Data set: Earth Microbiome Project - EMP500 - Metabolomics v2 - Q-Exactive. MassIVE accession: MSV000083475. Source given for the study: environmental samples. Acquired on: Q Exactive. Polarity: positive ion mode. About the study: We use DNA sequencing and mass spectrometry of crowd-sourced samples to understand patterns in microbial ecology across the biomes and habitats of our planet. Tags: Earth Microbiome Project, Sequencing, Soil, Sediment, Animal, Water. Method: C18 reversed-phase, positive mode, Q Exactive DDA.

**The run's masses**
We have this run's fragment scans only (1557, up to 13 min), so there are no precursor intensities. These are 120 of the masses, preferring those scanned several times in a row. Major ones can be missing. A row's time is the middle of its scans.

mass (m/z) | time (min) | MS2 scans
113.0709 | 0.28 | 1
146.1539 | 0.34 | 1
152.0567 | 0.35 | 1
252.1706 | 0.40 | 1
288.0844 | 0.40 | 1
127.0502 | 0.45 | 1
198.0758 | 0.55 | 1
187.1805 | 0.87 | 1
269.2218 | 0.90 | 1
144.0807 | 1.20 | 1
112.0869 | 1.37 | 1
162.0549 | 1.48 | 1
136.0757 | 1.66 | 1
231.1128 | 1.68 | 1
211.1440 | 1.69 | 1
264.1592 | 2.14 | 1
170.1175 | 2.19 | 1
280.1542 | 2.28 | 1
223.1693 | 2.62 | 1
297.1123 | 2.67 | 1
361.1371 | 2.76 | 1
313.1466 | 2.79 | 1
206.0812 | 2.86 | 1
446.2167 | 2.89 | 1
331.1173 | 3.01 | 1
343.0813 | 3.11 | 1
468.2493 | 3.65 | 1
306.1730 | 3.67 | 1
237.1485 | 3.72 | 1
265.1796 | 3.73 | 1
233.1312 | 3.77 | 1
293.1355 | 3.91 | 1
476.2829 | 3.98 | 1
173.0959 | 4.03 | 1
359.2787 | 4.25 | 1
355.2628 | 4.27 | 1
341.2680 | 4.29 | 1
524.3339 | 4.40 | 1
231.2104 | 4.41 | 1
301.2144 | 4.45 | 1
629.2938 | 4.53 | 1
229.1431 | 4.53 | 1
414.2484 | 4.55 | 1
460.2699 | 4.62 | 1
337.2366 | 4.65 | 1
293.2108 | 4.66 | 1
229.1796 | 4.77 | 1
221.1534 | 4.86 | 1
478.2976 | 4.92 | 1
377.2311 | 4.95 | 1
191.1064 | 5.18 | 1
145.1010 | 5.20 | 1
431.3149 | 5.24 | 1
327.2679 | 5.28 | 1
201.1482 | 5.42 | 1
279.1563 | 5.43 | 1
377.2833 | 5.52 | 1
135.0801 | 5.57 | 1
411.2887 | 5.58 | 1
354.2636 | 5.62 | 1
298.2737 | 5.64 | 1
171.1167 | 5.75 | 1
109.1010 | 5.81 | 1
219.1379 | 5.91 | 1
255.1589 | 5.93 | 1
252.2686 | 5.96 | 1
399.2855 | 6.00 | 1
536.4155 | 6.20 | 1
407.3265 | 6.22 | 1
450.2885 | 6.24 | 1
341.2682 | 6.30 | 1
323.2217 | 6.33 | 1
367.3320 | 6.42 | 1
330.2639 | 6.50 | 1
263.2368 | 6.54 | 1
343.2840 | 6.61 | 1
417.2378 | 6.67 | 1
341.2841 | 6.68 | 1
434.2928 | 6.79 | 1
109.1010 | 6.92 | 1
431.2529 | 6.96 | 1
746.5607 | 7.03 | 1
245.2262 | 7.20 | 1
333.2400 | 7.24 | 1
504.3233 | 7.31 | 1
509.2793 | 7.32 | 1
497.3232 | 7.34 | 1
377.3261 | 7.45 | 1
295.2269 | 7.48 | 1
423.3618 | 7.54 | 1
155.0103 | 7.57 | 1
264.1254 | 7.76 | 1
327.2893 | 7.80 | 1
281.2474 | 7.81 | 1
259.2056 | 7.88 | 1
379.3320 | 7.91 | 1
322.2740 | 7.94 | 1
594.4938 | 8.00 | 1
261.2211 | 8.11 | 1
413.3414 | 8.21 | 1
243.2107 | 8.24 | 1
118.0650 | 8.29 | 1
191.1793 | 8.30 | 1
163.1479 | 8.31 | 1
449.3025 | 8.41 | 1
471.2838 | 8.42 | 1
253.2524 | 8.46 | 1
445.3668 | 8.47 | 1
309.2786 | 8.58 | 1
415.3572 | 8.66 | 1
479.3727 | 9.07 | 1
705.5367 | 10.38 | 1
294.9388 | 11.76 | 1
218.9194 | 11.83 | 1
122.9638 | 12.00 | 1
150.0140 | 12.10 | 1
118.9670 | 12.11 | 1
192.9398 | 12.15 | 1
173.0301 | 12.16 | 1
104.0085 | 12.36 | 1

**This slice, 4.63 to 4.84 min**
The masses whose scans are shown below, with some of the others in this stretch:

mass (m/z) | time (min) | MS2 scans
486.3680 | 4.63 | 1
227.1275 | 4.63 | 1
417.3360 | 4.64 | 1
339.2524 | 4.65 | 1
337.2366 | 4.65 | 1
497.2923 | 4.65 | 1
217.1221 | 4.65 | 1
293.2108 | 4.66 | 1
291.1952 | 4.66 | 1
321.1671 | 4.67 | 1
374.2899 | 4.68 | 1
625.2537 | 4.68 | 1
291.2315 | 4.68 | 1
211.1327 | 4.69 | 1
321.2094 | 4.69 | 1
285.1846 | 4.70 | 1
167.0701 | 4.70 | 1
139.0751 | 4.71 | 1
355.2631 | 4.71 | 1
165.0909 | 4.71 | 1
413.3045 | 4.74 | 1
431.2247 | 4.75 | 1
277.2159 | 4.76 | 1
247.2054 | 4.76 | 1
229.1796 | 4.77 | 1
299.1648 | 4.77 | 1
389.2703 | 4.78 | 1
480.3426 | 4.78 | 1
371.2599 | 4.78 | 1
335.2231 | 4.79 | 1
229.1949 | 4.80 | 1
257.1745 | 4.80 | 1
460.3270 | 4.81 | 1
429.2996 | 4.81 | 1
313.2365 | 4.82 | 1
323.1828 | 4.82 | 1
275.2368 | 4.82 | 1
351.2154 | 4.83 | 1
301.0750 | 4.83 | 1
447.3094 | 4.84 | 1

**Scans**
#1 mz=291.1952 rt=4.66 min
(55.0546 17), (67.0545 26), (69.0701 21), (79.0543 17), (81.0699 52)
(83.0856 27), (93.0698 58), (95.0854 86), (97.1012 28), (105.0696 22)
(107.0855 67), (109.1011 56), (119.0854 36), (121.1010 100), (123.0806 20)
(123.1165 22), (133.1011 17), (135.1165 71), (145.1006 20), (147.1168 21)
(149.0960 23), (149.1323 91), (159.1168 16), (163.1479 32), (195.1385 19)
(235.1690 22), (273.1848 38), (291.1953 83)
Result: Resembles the [M+H-H2O]+ spectrum of FA 18:3;O (m/z 277.2162); the precursor differs by +O -H2. That gives C18H27O3+. Suggests CH2 oxidized to a carbonyl. The scaffold is a hypothesis.
Assigned peaks:
291.1953: C18H27O3+ (precursor)
273.1848: C18H25O2+ (loss of H2O)
235.1690: C15H23O2+ (loss of C3H4O)
195.1385: C12H19O2+ (loss of C6H8O)
163.1479: C12H19+ (loss of C6H8O3)
159.1168: C12H15+ (loss of C6H12O3)
149.1323: C11H17+ (loss of C7H10O3)
149.0960: C10H13O+ (loss of C8H14O2)
147.1168: C11H15+ (loss of C7H12O3)
145.1006: C11H13+ (loss of C7H14O3)
135.1165: C10H15+ (loss of C8H12O3)
133.1011: C10H13+ (loss of C8H14O3)
123.1165: C9H15+ (loss of C9H12O3)
123.0806: C8H11O+ (loss of C10H16O2)
119.0854: C9H11+ (loss of C9H16O3)
109.1011: C8H13+ (loss of C10H14O3)
107.0855: C8H11+ (loss of C10H16O3)
105.0696: C8H9+ (loss of C10H18O3)
97.1012: C7H13+ (loss of C11H14O3)
95.0854: C7H11+ (loss of C11H16O3)
93.0698: C7H9+ (loss of C11H18O3)
83.0856: C6H11+
81.0699: C6H9+
79.0543: C6H7+

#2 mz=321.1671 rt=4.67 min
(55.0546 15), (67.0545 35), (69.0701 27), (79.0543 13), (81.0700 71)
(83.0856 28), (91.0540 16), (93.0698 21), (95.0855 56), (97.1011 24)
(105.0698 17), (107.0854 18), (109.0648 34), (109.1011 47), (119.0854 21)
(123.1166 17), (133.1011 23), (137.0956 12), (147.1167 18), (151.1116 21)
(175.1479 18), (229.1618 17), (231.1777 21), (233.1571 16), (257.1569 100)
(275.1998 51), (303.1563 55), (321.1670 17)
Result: Ion formula probably C16H26NaO5+. This ion alone may not settle the call.
Assigned peaks:
321.1670: C16H26NaO5+ (precursor)
303.1563: C16H24NaO4+ (loss of H2O)
175.1479: C13H19+ (loss of C3H7NaO5)
151.1116: C10H15O+ (loss of C6H11NaO4)
147.1167: C11H15+ (loss of C5H11NaO5)
137.0956: C9H13O+ (loss of C7H13NaO4)
133.1011: C10H13+ (loss of C6H13NaO5)
123.1166: C9H15+ (loss of C7H11NaO5)
119.0854: C9H11+
109.1011: C8H13+
109.0648: C7H9O+
107.0854: C8H11+
105.0698: C8H9+
97.1011: C7H13+
95.0855: C7H11+
93.0698: C7H9+
91.0540: C7H7+
83.0856: C6H11+
81.0700: C6H9+
79.0543: C6H7+
69.0701: C5H9+
67.0545: C5H7+
55.0546: C4H7+

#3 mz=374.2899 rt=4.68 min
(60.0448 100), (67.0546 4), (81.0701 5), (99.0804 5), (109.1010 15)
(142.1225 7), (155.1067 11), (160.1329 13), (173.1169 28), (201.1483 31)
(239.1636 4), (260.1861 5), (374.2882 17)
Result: Ion formula C20H40NO5+; adduct and structure open.
Assigned peaks:
374.2882: C20H40NO5+ (precursor)
260.1861: C13H26NO4+ (loss of C7H14O)
201.1483: C11H21O3+ (loss of C9H19NO2)
173.1169: C9H17O3+
160.1329: C8H18NO2+
155.1067: C9H15O2+
142.1225: C8H16NO+
109.1010: C8H13+
99.0804: C6H11O+
81.0701: C6H9+
67.0546: C5H7+
60.0448: C2H6NO+

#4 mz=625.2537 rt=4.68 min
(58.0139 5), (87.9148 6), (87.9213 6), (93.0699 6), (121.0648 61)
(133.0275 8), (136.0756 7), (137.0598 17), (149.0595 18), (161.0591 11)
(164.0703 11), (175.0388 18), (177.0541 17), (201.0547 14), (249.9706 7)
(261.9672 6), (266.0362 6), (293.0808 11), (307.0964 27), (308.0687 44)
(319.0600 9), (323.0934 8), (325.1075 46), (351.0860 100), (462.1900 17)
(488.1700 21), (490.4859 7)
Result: Likely Grossamide or its isomer, COc1cc(C2Oc3c(OC)cc(C=CC(=O)NCCc4ccc(O)cc4)cc3C2C(=O)NCCc2ccc(O)cc2)ccc1O or a close isomer (C36H36N2O8, [M+H]+). Likely class: 2-arylbenzofuran flavonoids.
Candidates for C36H36N2O8 [M+H]+, with the chance of each:
Grossamide or its isomer, COc1cc(C2Oc3c(OC)cc(C=CC(=O)NCCc4ccc(O)cc4)cc3C2C(=O)NCCc2ccc(O)cc2)ccc1O 0.36
COc1cc(C=C(C(=O)NCCc2ccc(O)cc2)C(=Cc2ccc(O)c(OC)c2)C(=O)NCCc2ccc(O)cc2)ccc1O 0.05
COc1cc(O)cc(C2Oc3c(OC)cc(C=CC(=O)NCCc4ccc(O)cc4)cc3C2C(=O)NCCc2ccc(O)cc2)c1 0.03
not listed 0.56
Assigned peaks:
488.1700: C28H26NO7+ (loss of C8H11NO)
462.1900: C27H28NO6+ (loss of C9H9NO2)
351.0860: C20H15O6+
325.1075: C19H17O5+
319.0600: C19H11O5+
308.0687: C18H12O5+•
307.0964: C19H15O4+
293.0808: C18H13O4+
201.0547: C12H9O3+
177.0541: C10H9O3+
175.0388: C10H7O3+
164.0703: C9H10NO2+
161.0591: C10H9O2+
149.0595: C9H9O2+
137.0598: C8H9O2+
136.0756: C8H10NO+
133.0275: C8H5O2+
121.0648: C8H9O+
93.0699: C7H9+

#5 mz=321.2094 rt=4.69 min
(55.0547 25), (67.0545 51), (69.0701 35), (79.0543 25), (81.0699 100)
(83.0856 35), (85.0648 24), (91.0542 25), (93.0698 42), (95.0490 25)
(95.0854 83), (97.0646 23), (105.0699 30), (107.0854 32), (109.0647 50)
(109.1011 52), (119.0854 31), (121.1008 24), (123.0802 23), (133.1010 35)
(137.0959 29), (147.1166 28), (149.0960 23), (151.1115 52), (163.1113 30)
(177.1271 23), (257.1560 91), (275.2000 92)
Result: Fragments with one fitting formula: 147.1166 C11H15+, 133.1010 C10H13+, 119.0854 C9H11+, 109.1011 C8H13+, 109.0647 C7H9O+, 107.0854 C8H11+, 105.0699 C8H9+, 97.0646 C6H9O+, 95.0854 C7H11+, 95.0490 C6H7O+, 93.0698 C7H9+, 91.0542 C7H7+, 85.0648 C5H9O+, 83.0856 C6H11+, 81.0699 C6H9+, 79.0543 C6H7+, 69.0701 C5H9+, 67.0545 C5H7+, 55.0547 C4H7+. Commonly read as 91.0542 (benzyl or tropylium), though other structures fit.

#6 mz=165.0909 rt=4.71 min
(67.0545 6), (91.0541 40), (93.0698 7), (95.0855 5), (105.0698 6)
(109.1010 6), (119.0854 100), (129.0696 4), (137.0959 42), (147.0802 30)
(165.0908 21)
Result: Ion formula C10H13O2+; adduct and structure open.
Assigned peaks:
165.0908: C10H13O2+ (precursor)
147.0802: C10H11O+ (loss of H2O)
137.0959: C9H13O+ (loss of CO)
129.0696: C10H9+ (loss of 2 H2O)
119.0854: C9H11+ (loss of CH2O2)
109.1010: C8H13+ (loss of C2O2)
105.0698: C8H9+ (loss of C2H4O2)
95.0855: C7H11+ (loss of C3H2O2)
93.0698: C7H9+ (loss of C3H4O2)
91.0541: C7H7+ (loss of C3H6O2)
67.0545: C5H7+ (loss of C5H6O2)

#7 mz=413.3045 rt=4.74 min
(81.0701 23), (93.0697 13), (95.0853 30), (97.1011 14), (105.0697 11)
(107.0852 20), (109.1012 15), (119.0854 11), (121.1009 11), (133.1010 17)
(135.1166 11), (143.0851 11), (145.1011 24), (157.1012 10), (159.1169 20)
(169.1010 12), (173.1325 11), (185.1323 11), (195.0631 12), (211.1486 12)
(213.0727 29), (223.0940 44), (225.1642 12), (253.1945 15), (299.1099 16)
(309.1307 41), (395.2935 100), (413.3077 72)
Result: Losses from the precursor: H2O to 395.2935. Fragments with one fitting formula: 173.1325 C13H17+, 169.1010 C13H13+, 159.1169 C12H15+, 157.1012 C12H13+, 145.1011 C11H13+, 143.0851 C11H11+, 135.1166 C10H15+, 133.1010 C10H13+, 119.0854 C9H11+, 109.1012 C8H13+, 107.0852 C8H11+, 105.0697 C8H9+, 97.1011 C7H13+, 95.0853 C7H11+, 93.0697 C7H9+, 81.0701 C6H9+.

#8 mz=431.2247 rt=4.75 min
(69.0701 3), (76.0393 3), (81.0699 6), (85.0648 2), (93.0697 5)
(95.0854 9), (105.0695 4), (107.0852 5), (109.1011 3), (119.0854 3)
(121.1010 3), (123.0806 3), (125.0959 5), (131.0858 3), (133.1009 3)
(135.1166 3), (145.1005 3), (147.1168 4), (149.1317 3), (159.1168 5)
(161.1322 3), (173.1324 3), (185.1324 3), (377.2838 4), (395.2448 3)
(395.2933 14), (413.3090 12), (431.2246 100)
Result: Fragments with one fitting formula: 173.1324 C13H17+, 161.1322 C12H17+, 159.1168 C12H15+, 147.1168 C11H15+, 135.1166 C10H15+, 133.1009 C10H13+, 131.0858 C10H11+, 125.0959 C8H13O+, 123.0806 C8H11O+, 119.0854 C9H11+, 109.1011 C8H13+, 107.0852 C8H11+, 105.0695 C8H9+, 95.0854 C7H11+, 93.0697 C7H9+, 85.0648 C5H9O+, 81.0699 C6H9+, 76.0393 C2H6NO2+, 69.0701 C5H9+.

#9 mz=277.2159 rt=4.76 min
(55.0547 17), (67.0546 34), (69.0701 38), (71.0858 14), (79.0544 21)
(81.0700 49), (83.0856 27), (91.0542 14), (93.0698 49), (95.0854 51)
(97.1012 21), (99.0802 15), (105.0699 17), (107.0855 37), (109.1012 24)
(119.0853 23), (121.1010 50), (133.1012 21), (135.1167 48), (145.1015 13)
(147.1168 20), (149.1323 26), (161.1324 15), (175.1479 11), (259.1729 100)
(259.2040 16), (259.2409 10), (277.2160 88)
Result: Ion formula C18H29O2+; adduct and structure open. Likely class: Fatty Acyls.
Assigned peaks:
277.2160: C18H29O2+ (precursor)
175.1479: C13H19+ (loss of C5H10O2)
161.1324: C12H17+ (loss of C6H12O2)
149.1323: C11H17+ (loss of C7H12O2)
147.1168: C11H15+ (loss of C7H14O2)
145.1015: C11H13+ (loss of C7H16O2)
135.1167: C10H15+ (loss of C8H14O2)
133.1012: C10H13+ (loss of C8H16O2)
119.0853: C9H11+ (loss of C9H18O2)
109.1012: C8H13+ (loss of C10H16O2)
107.0855: C8H11+ (loss of C10H18O2)
105.0699: C8H9+ (loss of C10H20O2)
99.0802: C6H11O+ (loss of C12H18O)
97.1012: C7H13+ (loss of C11H16O2)
95.0854: C7H11+ (loss of C11H18O2)
93.0698: C7H9+ (loss of C11H20O2)
91.0542: C7H7+ (loss of C11H22O2)
83.0856: C6H11+ (loss of C12H18O2)
81.0700: C6H9+ (loss of C12H20O2)
79.0544: C6H7+ (loss of C12H22O2)
71.0858: C5H11+
69.0701: C5H9+
67.0546: C5H7+
55.0547: C4H7+

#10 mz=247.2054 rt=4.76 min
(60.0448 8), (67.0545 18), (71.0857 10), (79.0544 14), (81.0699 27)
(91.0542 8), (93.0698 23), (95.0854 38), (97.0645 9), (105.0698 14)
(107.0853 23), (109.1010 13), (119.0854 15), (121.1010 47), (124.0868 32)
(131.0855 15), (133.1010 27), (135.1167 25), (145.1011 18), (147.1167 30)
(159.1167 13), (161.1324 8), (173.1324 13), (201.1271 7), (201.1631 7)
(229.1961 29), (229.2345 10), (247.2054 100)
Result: Ion formula C17H27O+; adduct and structure open.
Assigned peaks:
247.2054: C17H27O+ (precursor)
201.1631: C15H21+ (loss of C2H6O)
173.1324: C13H17+ (loss of C4H10O)
161.1324: C12H17+ (loss of C5H10O)
159.1167: C12H15+ (loss of C5H12O)
147.1167: C11H15+ (loss of C6H12O)
145.1011: C11H13+ (loss of C6H14O)
135.1167: C10H15+ (loss of C7H12O)
133.1010: C10H13+ (loss of C7H14O)
131.0855: C10H11+ (loss of C7H16O)
119.0854: C9H11+ (loss of C8H16O)
109.1010: C8H13+ (loss of C9H14O)
107.0853: C8H11+ (loss of C9H16O)
105.0698: C8H9+ (loss of C9H18O)
97.0645: C6H9O+ (loss of C11H18)
95.0854: C7H11+ (loss of C10H16O)
93.0698: C7H9+ (loss of C10H18O)
91.0542: C7H7+ (loss of C10H20O)
81.0699: C6H9+ (loss of C11H18O)
79.0544: C6H7+ (loss of C11H20O)
71.0857: C5H11+ (loss of C12H16O)
67.0545: C5H7+ (loss of C12H20O)

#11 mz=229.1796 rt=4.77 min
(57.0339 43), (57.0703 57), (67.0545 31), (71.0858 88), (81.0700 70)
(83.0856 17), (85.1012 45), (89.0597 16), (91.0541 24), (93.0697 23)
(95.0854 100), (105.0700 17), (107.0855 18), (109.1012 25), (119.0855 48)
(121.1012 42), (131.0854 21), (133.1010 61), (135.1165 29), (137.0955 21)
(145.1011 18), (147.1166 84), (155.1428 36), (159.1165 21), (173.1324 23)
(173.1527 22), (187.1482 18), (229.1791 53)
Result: Fragments with one fitting formula: 155.1428 C10H19O+, 109.1012 C8H13+, 95.0854 C7H11+, 89.0597 C4H9O2+, 85.1012 C6H13+, 83.0856 C6H11+, 81.0700 C6H9+, 71.0858 C5H11+, 67.0545 C5H7+, 57.0703 C4H9+, 57.0339 C3H5O+. Commonly read as 89.0597 (polyethylene glycol unit), though other structures fit.

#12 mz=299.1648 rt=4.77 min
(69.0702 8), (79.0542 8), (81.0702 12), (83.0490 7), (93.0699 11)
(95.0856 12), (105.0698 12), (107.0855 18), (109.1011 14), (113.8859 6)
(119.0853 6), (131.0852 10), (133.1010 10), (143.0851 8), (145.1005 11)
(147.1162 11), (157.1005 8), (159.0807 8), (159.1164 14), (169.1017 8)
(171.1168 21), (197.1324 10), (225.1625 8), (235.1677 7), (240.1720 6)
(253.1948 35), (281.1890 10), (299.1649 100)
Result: Ion formula probably C19H23O3+. This scan alone may not settle the call.
Candidates, with the chance of each:
androsta-1,4-diene-3,11,17-trione, CC12C=CC(=O)C=C1CCC1C2C(=O)CC2(C)C(=O)CCC12 as [M+H]+ 0.15
CC12CCC3C(C=CC4=CC(=O)C=CC43C)C1CCC(=O)O2 as [M+H]+ 0.12
CC12CCC3(O)C(CCC4=CC(=O)C=CC43C)C1CCC(=O)O2 as [M+H-H2O]+ 0.05
CC12CCC3C(C=CC4=CC(=O)C=CC43C)C1CC(=O)OC2 as [M+H]+ 0.04
CC12CCC3C(CCC4=CC(=O)C=CC43C)C1C(O)CC(=O)O2 as [M+H-H2O]+ 0.04
not listed 0.60
Assigned peaks:
299.1649: C19H23O3+ (precursor)
197.1324: C15H17+ (loss of C4H6O3)
171.1168: C13H15+ (loss of C6H8O3)
169.1017: C13H13+ (loss of C6H10O3)
159.1164: C12H15+ (loss of C7H8O3)
159.0807: C11H11O+ (loss of C8H12O2)
157.1005: C12H13+ (loss of C7H10O3)
147.1162: C11H15+ (loss of C8H8O3)
145.1005: C11H13+ (loss of C8H10O3)
143.0851: C11H11+ (loss of C8H12O3)
133.1010: C10H13+ (loss of C9H10O3)
131.0852: C10H11+ (loss of C9H12O3)
119.0853: C9H11+ (loss of C10H12O3)
109.1011: C8H13+ (loss of C11H10O3)
107.0855: C8H11+ (loss of C11H12O3)
105.0698: C8H9+ (loss of C11H14O3)
95.0856: C7H11+
93.0699: C7H9+
83.0490: C5H7O+
81.0702: C6H9+
79.0542: C6H7+
69.0702: C5H9+

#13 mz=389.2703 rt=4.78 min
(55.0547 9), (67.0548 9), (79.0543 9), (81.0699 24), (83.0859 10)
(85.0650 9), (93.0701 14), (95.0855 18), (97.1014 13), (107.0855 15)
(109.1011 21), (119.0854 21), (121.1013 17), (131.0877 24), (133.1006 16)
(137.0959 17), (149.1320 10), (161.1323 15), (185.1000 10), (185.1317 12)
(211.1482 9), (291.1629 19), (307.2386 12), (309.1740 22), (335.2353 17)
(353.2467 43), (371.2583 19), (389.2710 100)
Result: Fragments with one fitting formula: 161.1323 C12H17+, 149.1320 C11H17+, 137.0959 C9H13O+, 133.1006 C10H13+, 119.0854 C9H11+, 109.1011 C8H13+, 107.0855 C8H11+, 97.1014 C7H13+, 95.0855 C7H11+, 93.0701 C7H9+, 85.0650 C5H9O+, 83.0859 C6H11+, 81.0699 C6H9+, 79.0543 C6H7+, 55.0547 C4H7+.

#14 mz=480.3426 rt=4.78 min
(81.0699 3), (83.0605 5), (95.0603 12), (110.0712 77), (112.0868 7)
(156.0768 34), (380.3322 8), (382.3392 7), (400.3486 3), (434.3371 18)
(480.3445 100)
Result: Likely formula C26H45N3O5 ([M+H]+, ion C26H46N3O5+). Likely class: Carboxylic acids and derivatives.
Candidates for C26H45N3O5 [M+H]+, with the chance of each:
O=C(O)CCCCCCCCCCCCCCCCCCC(=O)NC(Cc1cnc[nH]1)C(=O)O (in silico) 0.23
not listed 0.77
Assigned peaks:
480.3445: C26H46N3O5+ (precursor)
434.3371: C25H44N3O3+ (loss of CH2O2)
156.0768: C6H10N3O2+
112.0868: C5H10N3+
110.0712: C5H8N3+
95.0603: C5H7N2+
83.0605: C4H7N2+
81.0699: C6H9+

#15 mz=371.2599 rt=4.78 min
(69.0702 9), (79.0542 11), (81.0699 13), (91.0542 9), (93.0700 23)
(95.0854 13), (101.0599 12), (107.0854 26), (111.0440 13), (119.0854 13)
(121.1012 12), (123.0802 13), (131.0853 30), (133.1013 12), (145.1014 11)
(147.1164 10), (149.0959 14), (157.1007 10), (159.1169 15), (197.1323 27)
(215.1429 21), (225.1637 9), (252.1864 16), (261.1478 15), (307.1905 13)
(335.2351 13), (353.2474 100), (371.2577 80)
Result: Fragments with one fitting formula: 159.1169 C12H15+, 157.1007 C12H13+, 149.0959 C10H13O+, 147.1164 C11H15+, 145.1014 C11H13+, 133.1013 C10H13+, 131.0853 C10H11+, 123.0802 C8H11O+, 119.0854 C9H11+, 111.0440 C6H7O2+, 107.0854 C8H11+, 101.0599 C5H9O2+, 95.0854 C7H11+, 93.0700 C7H9+, 91.0542 C7H7+, 81.0699 C6H9+, 79.0542 C6H7+, 69.0702 C5H9+.

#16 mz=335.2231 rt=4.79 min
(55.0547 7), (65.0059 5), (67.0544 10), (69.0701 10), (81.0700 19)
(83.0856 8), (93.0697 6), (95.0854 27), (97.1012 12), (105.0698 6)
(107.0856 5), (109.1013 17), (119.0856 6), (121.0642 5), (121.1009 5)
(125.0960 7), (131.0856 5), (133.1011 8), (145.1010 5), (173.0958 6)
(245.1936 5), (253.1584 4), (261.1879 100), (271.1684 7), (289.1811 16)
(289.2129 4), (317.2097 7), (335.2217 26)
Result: Ion formula probably C20H31O4+.

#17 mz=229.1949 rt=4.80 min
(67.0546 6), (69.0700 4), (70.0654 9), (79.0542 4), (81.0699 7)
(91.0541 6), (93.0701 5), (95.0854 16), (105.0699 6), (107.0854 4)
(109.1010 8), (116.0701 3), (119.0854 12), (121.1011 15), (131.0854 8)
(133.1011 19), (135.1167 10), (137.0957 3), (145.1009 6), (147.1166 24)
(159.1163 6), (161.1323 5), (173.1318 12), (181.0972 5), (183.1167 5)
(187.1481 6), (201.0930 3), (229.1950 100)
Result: Losses from the precursor: C3H6 to 187.1481, C4H8 to 173.1318, C5H8 to 161.1323. Fragments with one fitting formula: 173.1318 C13H17+, 161.1323 C12H17+, 159.1163 C12H15+, 147.1166 C11H15+, 145.1009 C11H13+, 135.1167 C10H15+, 133.1011 C10H13+, 131.0854 C10H11+, 119.0854 C9H11+, 109.1010 C8H13+, 107.0854 C8H11+, 105.0699 C8H9+, 95.0854 C7H11+, 93.0701 C7H9+, 91.0541 C7H7+, 81.0699 C6H9+, 79.0542 C6H7+, 69.0700 C5H9+, 67.0546 C5H7+. Commonly read as 91.0541 (benzyl or tropylium), though other structures fit.

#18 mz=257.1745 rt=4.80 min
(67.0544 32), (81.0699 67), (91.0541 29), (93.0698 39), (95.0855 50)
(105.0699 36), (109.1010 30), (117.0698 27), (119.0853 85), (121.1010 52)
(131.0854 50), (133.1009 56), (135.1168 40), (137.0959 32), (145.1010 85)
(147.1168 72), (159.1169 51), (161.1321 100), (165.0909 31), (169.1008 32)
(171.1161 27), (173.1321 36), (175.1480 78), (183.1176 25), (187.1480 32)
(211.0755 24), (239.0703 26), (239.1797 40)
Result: Ion formula probably C14H25O4+.
Assigned peaks:
175.1480: C13H19+
173.1321: C13H17+
171.1161: C13H15+
169.1008: C13H13+
161.1321: C12H17+
159.1169: C12H15+
147.1168: C11H15+
145.1010: C11H13+
137.0959: C9H13O+ (loss of C5H12O3)
135.1168: C10H15+ (loss of C4H10O4)
133.1009: C10H13+
131.0854: C10H11+
119.0853: C9H11+
117.0698: C9H9+
109.1010: C8H13+ (loss of C6H12O4)
105.0699: C8H9+
95.0855: C7H11+ (loss of C7H14O4)
93.0698: C7H9+ (loss of C7H16O4)
91.0541: C7H7+
81.0699: C6H9+ (loss of C8H16O4)
67.0544: C5H7+ (loss of C9H18O4)

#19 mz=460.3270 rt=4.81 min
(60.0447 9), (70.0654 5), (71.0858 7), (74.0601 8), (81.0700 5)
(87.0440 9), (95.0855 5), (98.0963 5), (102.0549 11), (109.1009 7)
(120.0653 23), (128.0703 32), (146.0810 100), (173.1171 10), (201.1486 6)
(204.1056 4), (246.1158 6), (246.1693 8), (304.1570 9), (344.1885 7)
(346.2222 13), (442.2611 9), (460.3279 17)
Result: Formula candidates: C24H46NO7+, score 0.72. Under C24H46NO7+: peaks explained: 346.2222 C17H32NO6+, 246.1693 C12H24NO4+, 201.1486 C11H21O3+, 173.1171 C9H17O3+, 109.1009 C8H13+, 95.0855 C7H11+, 87.0440 C4H7O2+, 81.0700 C6H9+, 71.0858 C5H11+.

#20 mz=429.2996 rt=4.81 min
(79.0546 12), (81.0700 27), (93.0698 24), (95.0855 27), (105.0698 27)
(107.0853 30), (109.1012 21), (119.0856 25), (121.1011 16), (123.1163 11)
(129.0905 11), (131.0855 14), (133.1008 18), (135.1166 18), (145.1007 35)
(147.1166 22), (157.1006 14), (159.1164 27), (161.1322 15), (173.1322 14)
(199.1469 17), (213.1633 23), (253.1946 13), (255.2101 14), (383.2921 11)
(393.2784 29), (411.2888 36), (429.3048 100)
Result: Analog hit: Gitoxigenin | CC12CCC(O)CC1CCC1C2CCC2(C)C(C3=CC(=O)OC3)C(O)CC12O | [M+H-H2O]+ | delta +56.0626 | +C4H8. Ion formula C27H41O4+. The formula is firmer than the structure.
Assigned peaks:
429.3048: C27H41O4+ (precursor)
411.2888: C27H39O3+ (loss of H2O)
393.2784: C27H37O2+ (loss of 2 H2O)
255.2101: C19H27+ (loss of C8H14O4)
253.1946: C19H25+ (loss of C8H16O4)
213.1633: C16H21+
173.1322: C13H17+
161.1322: C12H17+
159.1164: C12H15+
157.1006: C12H13+
147.1166: C11H15+
145.1007: C11H13+
135.1166: C10H15+
133.1008: C10H13+
131.0855: C10H11+
123.1163: C9H15+
119.0856: C9H11+
109.1012: C8H13+
107.0853: C8H11+
105.0698: C8H9+
95.0855: C7H11+
93.0698: C7H9+
81.0700: C6H9+
79.0546: C6H7+

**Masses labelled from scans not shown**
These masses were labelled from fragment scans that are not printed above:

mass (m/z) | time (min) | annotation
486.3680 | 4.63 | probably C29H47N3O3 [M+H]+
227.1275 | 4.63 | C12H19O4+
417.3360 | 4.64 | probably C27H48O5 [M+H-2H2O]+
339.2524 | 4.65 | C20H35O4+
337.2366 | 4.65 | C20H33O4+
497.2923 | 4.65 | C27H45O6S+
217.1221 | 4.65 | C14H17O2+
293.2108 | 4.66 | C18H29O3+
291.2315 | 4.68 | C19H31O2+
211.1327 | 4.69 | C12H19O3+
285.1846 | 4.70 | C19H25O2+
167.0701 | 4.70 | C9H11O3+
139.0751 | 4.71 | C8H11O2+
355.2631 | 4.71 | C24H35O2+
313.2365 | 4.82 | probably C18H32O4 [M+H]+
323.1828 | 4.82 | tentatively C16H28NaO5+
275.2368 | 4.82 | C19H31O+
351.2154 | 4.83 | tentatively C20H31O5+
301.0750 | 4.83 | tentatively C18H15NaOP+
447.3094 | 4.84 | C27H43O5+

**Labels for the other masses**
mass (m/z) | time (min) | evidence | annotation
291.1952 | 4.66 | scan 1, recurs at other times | C18H27O3+ (perhaps background, or a peak's tail)
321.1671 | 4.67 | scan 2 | tentatively C16H26NaO5+
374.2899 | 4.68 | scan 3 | C20H40NO5+
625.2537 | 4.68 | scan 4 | likely Grossamide or its isomer, C36H36N2O8 [M+H]+
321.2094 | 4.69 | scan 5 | not assigned
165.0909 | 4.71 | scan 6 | C10H13O2+
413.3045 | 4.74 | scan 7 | not assigned
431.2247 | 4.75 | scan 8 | not assigned
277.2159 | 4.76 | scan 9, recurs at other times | C18H29O2+ (perhaps background, or a peak's tail)
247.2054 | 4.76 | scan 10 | C17H27O+
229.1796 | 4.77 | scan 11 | not assigned
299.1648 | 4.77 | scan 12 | tentatively C19H23O3+
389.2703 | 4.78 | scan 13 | not assigned
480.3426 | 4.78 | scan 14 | probably C26H45N3O5 [M+H]+
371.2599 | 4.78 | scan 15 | not assigned
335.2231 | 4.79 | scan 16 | tentatively C20H31O4+
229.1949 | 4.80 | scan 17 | not assigned
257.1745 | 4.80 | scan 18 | tentatively C14H25O4+
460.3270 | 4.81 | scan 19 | not assigned
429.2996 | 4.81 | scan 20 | C27H41O4+